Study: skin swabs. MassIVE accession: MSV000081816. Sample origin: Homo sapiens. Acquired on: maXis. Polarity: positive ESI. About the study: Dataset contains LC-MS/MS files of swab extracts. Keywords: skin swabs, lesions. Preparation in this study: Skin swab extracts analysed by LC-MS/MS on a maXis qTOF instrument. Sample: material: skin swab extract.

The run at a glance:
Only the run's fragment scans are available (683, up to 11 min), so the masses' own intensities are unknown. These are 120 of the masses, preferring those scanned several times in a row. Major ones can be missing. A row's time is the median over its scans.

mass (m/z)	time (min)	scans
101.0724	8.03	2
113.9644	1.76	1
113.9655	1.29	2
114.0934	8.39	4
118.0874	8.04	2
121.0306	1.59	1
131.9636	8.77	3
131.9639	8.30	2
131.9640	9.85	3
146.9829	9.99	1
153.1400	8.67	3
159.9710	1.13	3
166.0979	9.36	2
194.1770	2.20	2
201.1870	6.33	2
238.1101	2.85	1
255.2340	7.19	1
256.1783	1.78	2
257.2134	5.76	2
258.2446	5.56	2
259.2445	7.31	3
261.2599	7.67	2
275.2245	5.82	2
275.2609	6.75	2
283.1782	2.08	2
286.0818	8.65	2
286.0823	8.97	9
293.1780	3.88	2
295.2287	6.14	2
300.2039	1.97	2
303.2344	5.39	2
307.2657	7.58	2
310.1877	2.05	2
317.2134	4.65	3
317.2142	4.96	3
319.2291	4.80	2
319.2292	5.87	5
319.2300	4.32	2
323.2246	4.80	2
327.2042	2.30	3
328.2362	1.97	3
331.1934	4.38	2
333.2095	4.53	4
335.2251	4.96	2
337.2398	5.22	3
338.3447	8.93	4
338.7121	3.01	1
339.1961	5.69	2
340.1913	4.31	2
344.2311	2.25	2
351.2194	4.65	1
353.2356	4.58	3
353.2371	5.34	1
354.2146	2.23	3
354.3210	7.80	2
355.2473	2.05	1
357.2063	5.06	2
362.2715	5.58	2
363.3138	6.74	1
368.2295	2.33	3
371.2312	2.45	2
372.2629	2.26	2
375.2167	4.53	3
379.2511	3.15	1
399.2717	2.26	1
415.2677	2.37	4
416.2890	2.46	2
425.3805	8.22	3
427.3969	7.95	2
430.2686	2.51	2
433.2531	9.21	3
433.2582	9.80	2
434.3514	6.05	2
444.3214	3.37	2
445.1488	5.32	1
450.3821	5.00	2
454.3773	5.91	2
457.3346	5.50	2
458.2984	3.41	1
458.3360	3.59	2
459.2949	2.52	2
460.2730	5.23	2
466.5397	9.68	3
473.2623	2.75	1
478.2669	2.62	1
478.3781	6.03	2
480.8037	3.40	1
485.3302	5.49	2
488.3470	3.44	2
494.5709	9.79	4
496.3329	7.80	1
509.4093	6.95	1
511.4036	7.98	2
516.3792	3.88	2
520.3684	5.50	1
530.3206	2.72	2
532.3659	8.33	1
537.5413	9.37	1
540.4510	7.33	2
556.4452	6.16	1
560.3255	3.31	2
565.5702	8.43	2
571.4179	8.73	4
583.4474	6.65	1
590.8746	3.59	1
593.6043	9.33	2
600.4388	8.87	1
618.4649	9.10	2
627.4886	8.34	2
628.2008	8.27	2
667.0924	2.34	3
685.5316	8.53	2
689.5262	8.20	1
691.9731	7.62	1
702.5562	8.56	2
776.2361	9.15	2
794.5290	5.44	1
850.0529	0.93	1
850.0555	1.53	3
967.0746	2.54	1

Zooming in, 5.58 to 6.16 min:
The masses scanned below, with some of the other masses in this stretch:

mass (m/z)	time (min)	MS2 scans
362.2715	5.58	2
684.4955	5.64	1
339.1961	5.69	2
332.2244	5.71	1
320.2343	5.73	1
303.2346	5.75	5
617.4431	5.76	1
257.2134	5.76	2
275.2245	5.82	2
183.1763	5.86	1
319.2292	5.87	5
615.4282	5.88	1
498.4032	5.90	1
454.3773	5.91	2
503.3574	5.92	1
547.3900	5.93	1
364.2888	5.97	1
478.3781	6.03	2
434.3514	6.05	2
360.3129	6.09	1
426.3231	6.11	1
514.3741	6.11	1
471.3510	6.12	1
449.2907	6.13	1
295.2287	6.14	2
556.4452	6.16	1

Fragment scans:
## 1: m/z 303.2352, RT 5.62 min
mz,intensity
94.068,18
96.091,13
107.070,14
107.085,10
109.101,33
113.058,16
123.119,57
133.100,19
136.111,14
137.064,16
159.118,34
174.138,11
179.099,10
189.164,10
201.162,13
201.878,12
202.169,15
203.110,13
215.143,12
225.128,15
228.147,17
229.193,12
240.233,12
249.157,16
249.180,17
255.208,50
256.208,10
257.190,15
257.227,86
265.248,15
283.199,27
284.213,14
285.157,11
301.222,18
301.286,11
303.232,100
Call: Ion formula C20H31O2+; adduct and structure open. A better scan would help confirm this.

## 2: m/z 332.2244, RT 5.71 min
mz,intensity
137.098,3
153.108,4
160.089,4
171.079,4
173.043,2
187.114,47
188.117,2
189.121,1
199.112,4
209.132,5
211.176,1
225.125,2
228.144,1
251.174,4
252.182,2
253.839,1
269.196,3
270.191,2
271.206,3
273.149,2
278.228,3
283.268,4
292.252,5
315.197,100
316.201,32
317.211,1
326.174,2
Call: [M+NH4]+ of C20H26O3; best candidate, uncertain: CC(C)c1ccc2c(c1)C(=O)CC1C(C)(C(=O)O)CCCC21C.
Peak assignments:
  315.197 C20H27O3+
  199.112 C14H15O+
  187.114 C13H15O+
  171.079 C12H11O+
Ranked candidates for C20H26O3 [M+NH4]+:
  CC(C)c1ccc2c(c1)C(=O)CC1C(C)(C(=O)O)CCCC21C, p=0.56
  CC(C)c1ccc2c(c1)C(=O)CC1C(C)(OC=O)CCCC21C, p=0.08
  CC(C)c1cc2c(cc1O)C1(C)CCCC3(C)C(=O)OC(C2)C31, p=0.06
  CC(C)c1ccc2c(c1)CC(=O)C1C(C)(C(=O)O)CCCC21C, p=0.05
  CC(C)c1ccc2c(c1)C(=O)CC1(C)C(C(=O)O)CCCC21C, p=0.05
  not listed, p=0.20

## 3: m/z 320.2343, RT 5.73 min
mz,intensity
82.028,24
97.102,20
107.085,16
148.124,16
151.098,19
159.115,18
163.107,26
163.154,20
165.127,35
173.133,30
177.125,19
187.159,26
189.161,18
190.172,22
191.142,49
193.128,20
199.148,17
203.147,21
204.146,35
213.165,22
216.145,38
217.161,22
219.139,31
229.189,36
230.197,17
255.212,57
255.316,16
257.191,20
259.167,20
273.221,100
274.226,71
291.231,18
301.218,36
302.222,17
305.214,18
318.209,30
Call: Small ions: 163.154 C6H19N4O+, 97.102 C7H13+. Formula: undetermined. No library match.

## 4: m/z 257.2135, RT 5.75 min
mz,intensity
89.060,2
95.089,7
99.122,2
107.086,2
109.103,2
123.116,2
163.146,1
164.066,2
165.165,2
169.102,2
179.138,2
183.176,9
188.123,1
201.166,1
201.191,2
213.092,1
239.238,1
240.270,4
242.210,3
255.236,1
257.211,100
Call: Best ion formula, uncertain: C15H29O3+. Another ion of the same compound would help confirm this.

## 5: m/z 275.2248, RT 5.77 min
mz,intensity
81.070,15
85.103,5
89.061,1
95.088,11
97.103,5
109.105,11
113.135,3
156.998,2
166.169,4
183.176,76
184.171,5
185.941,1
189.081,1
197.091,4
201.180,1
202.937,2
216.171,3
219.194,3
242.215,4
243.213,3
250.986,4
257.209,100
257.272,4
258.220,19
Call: Likely the lipid MG 12:0 (C15H30O4, [M+H]+).
Peak assignments:
  257.209 C15H29O3+
  183.176 C12H23O+
  97.103 C7H13+
  85.103 C6H13+
  81.070 C6H9+

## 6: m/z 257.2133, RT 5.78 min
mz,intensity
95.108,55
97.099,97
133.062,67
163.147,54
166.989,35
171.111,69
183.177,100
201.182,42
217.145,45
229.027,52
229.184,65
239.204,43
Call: Best ion formula, uncertain: C15H29O3+. A better scan would help confirm this.

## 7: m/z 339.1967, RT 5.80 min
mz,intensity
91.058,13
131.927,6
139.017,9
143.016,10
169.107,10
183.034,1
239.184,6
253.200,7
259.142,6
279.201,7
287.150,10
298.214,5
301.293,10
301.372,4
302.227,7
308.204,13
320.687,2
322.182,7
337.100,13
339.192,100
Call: Best ion formula, uncertain: C20H28NaO3+. Another ion of the same compound would help confirm this.

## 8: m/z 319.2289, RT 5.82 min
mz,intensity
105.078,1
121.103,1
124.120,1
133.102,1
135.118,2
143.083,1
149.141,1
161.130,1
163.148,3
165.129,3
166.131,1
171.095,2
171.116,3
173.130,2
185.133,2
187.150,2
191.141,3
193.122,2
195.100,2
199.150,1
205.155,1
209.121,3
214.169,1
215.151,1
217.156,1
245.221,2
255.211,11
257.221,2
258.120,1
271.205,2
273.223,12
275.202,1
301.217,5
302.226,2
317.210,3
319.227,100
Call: [M+H]+ of C20H30O3; best candidate, uncertain: Steviol, C=C1CC23CCC4C(C)(C(=O)O)CCCC4(C)C2CCC1(O)C3.
Peak assignments:
  319.227 C20H31O3+ precursor
  301.217 C20H29O2+
  275.202 C18H27O2+
  273.223 C19H29O+
  271.205 C19H27O+
  255.211 C19H27+
  199.150 C15H19+
  195.100 C11H15O3+
  193.122 C12H17O2+
  191.141 C13H19O+
  185.133 C14H17+
  171.116 C13H15+
  165.129 C11H17O+
  163.148 C12H19+
  135.118 C10H15+
  133.102 C10H13+
Ranked candidates for C20H30O3 [M+H]+:
  Steviol, C=C1CC23CCC4C(C)(C(=O)O)CCCC4(C)C2CCC1(O)C3, p=0.63
  Isosteviol, CC12CCC3C(CCC4C(C)(C(=O)O)CCCC34C)(CC1=O)C2, p=0.21
  C=CC1(C)CCC2C(=C(O)CC3C(C)(C(=O)O)CCCC23C)C1, p=0.05
  not listed, p=0.11

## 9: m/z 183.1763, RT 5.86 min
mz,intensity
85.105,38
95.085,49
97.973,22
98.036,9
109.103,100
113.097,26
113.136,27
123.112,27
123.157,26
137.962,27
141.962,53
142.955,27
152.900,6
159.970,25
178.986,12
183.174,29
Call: Best ion formula, uncertain: C12H23O+. A better scan would help confirm this. Much of the strong signal is not assigned to this ion.

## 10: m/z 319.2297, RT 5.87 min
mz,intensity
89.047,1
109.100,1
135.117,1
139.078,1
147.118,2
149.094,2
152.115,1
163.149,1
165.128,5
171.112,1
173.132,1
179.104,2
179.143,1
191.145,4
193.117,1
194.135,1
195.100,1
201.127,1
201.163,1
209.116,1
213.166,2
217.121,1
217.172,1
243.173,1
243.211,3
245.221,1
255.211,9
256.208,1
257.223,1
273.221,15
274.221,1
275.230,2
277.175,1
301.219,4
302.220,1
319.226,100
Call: Likely formula C20H30O3 ([M+H]+, ion C20H31O3+).
Peak assignments:
  319.226 C20H31O3+ precursor
  301.219 C20H29O2+
  273.221 C19H29O+
  255.211 C19H27+
  243.211 C18H27+
  243.173 C17H23O+
  217.121 C14H17O2+
  213.166 C16H21+
  209.116 C12H17O3+
  201.163 C15H21+
  201.127 C14H17O+
  195.100 C11H15O3+
  191.145 C13H19O+
  179.143 C12H19O+
  179.104 C11H15O2+
  173.132 C13H17+
  165.128 C11H17O+
  163.149 C12H19+
  147.118 C11H15+
  135.117 C10H15+
  109.100 C8H13+
Ranked candidates for C20H30O3 [M+H]+:
  Isosteviol, CC12CCC3C(CCC4C(C)(C(=O)O)CCCC34C)(CC1=O)C2, p=0.25
  not listed, p=0.75

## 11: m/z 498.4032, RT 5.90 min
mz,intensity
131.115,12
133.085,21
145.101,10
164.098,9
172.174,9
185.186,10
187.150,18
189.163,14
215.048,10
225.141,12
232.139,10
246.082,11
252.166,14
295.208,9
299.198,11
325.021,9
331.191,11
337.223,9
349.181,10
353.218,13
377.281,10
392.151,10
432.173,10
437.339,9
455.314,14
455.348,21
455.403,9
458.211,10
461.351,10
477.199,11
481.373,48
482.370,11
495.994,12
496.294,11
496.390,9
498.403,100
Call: Mass differences fit NH3 to 481.373. Formula: undetermined. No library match.

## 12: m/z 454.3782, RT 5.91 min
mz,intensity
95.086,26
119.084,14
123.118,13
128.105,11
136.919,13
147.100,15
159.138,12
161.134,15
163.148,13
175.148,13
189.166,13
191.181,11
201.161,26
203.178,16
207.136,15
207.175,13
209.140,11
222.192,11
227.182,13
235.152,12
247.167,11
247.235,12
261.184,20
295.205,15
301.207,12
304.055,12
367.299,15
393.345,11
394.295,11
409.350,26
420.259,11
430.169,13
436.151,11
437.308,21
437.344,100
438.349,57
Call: Small ions: 123.118 C9H15+, 95.086 C7H11+. Tentative formulas, best first: C29H48N3O+, score 0.14. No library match.

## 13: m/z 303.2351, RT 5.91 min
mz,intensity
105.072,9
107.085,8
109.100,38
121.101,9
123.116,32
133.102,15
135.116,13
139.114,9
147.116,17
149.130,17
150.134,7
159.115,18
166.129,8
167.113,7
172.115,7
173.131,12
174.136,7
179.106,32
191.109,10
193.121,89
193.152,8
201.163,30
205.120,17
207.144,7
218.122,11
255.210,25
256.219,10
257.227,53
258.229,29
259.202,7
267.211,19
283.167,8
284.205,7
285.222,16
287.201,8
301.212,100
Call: Ion formula C20H31O2+; adduct and structure open. A better scan would help confirm this.
Peak assignments:
  287.201 C19H27O2+
  285.222 C20H29O+
  267.211 C20H27+
  257.227 C19H29+
  255.210 C19H27+
  205.120 C13H17O2+
  201.163 C15H21+
  193.121 C12H17O2+
  191.109 C12H15O2+
  179.106 C11H15O2+
  173.131 C13H17+
  159.115 C12H15+
  147.116 C11H15+
  135.116 C10H15+
  133.102 C10H13+
  123.116 C9H15+
  121.101 C9H13+
  109.100 C8H13+
  107.085 C8H11+
  105.072 C8H9+

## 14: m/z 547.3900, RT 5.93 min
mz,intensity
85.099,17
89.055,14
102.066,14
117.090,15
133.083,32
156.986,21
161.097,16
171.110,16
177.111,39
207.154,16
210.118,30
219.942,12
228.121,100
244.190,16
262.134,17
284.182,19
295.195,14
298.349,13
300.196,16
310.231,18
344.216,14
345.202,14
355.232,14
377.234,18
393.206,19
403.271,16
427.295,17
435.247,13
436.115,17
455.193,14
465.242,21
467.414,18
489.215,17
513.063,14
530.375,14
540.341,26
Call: Small ions: 85.099 C6H13+. Formula: undetermined. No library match.

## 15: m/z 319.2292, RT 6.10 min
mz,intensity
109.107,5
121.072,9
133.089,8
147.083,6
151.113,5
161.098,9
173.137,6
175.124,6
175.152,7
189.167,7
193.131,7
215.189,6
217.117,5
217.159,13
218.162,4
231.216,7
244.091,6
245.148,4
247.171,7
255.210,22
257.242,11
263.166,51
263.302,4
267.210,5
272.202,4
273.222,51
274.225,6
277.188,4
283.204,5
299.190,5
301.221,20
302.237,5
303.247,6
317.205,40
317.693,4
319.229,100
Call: Best ion formula, uncertain: C20H31O3+.

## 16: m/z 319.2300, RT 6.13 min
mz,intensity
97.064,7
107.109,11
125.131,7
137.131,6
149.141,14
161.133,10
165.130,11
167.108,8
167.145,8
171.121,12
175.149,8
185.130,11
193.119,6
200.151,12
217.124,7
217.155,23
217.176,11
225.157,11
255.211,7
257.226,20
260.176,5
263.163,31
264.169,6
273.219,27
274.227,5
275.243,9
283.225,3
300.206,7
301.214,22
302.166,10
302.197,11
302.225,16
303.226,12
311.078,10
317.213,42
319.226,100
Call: Best ion formula, uncertain: C20H31O3+. A better scan would help confirm this.

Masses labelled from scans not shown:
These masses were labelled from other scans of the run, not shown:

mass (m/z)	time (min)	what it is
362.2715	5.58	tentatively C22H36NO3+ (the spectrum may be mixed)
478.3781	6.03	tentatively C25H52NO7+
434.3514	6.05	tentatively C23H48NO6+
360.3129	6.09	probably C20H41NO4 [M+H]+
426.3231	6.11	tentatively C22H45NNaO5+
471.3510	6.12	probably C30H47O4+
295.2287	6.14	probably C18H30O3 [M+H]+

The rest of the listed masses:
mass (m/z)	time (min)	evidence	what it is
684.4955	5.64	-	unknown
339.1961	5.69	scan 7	tentatively C20H28NaO3+
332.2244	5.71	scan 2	tentatively CC(C)c1ccc2c(c1)C(=O)CC1C(C)(C(=O)O)CCCC21C, C20H26O3 [M+NH4]+
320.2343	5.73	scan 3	unknown
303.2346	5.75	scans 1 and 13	probably C20H31O2+
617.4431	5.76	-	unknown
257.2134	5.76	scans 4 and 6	tentatively C15H29O3+
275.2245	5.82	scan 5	likely MG 12:0, C15H30O4 [M+H]+
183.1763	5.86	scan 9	tentatively C12H23O+ (the spectrum may be mixed)
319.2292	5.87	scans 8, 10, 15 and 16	tentatively Steviol, C20H30O3 [M+H]+
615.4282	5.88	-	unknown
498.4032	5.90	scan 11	unknown
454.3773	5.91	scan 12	unknown
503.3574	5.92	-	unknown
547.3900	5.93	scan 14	unknown
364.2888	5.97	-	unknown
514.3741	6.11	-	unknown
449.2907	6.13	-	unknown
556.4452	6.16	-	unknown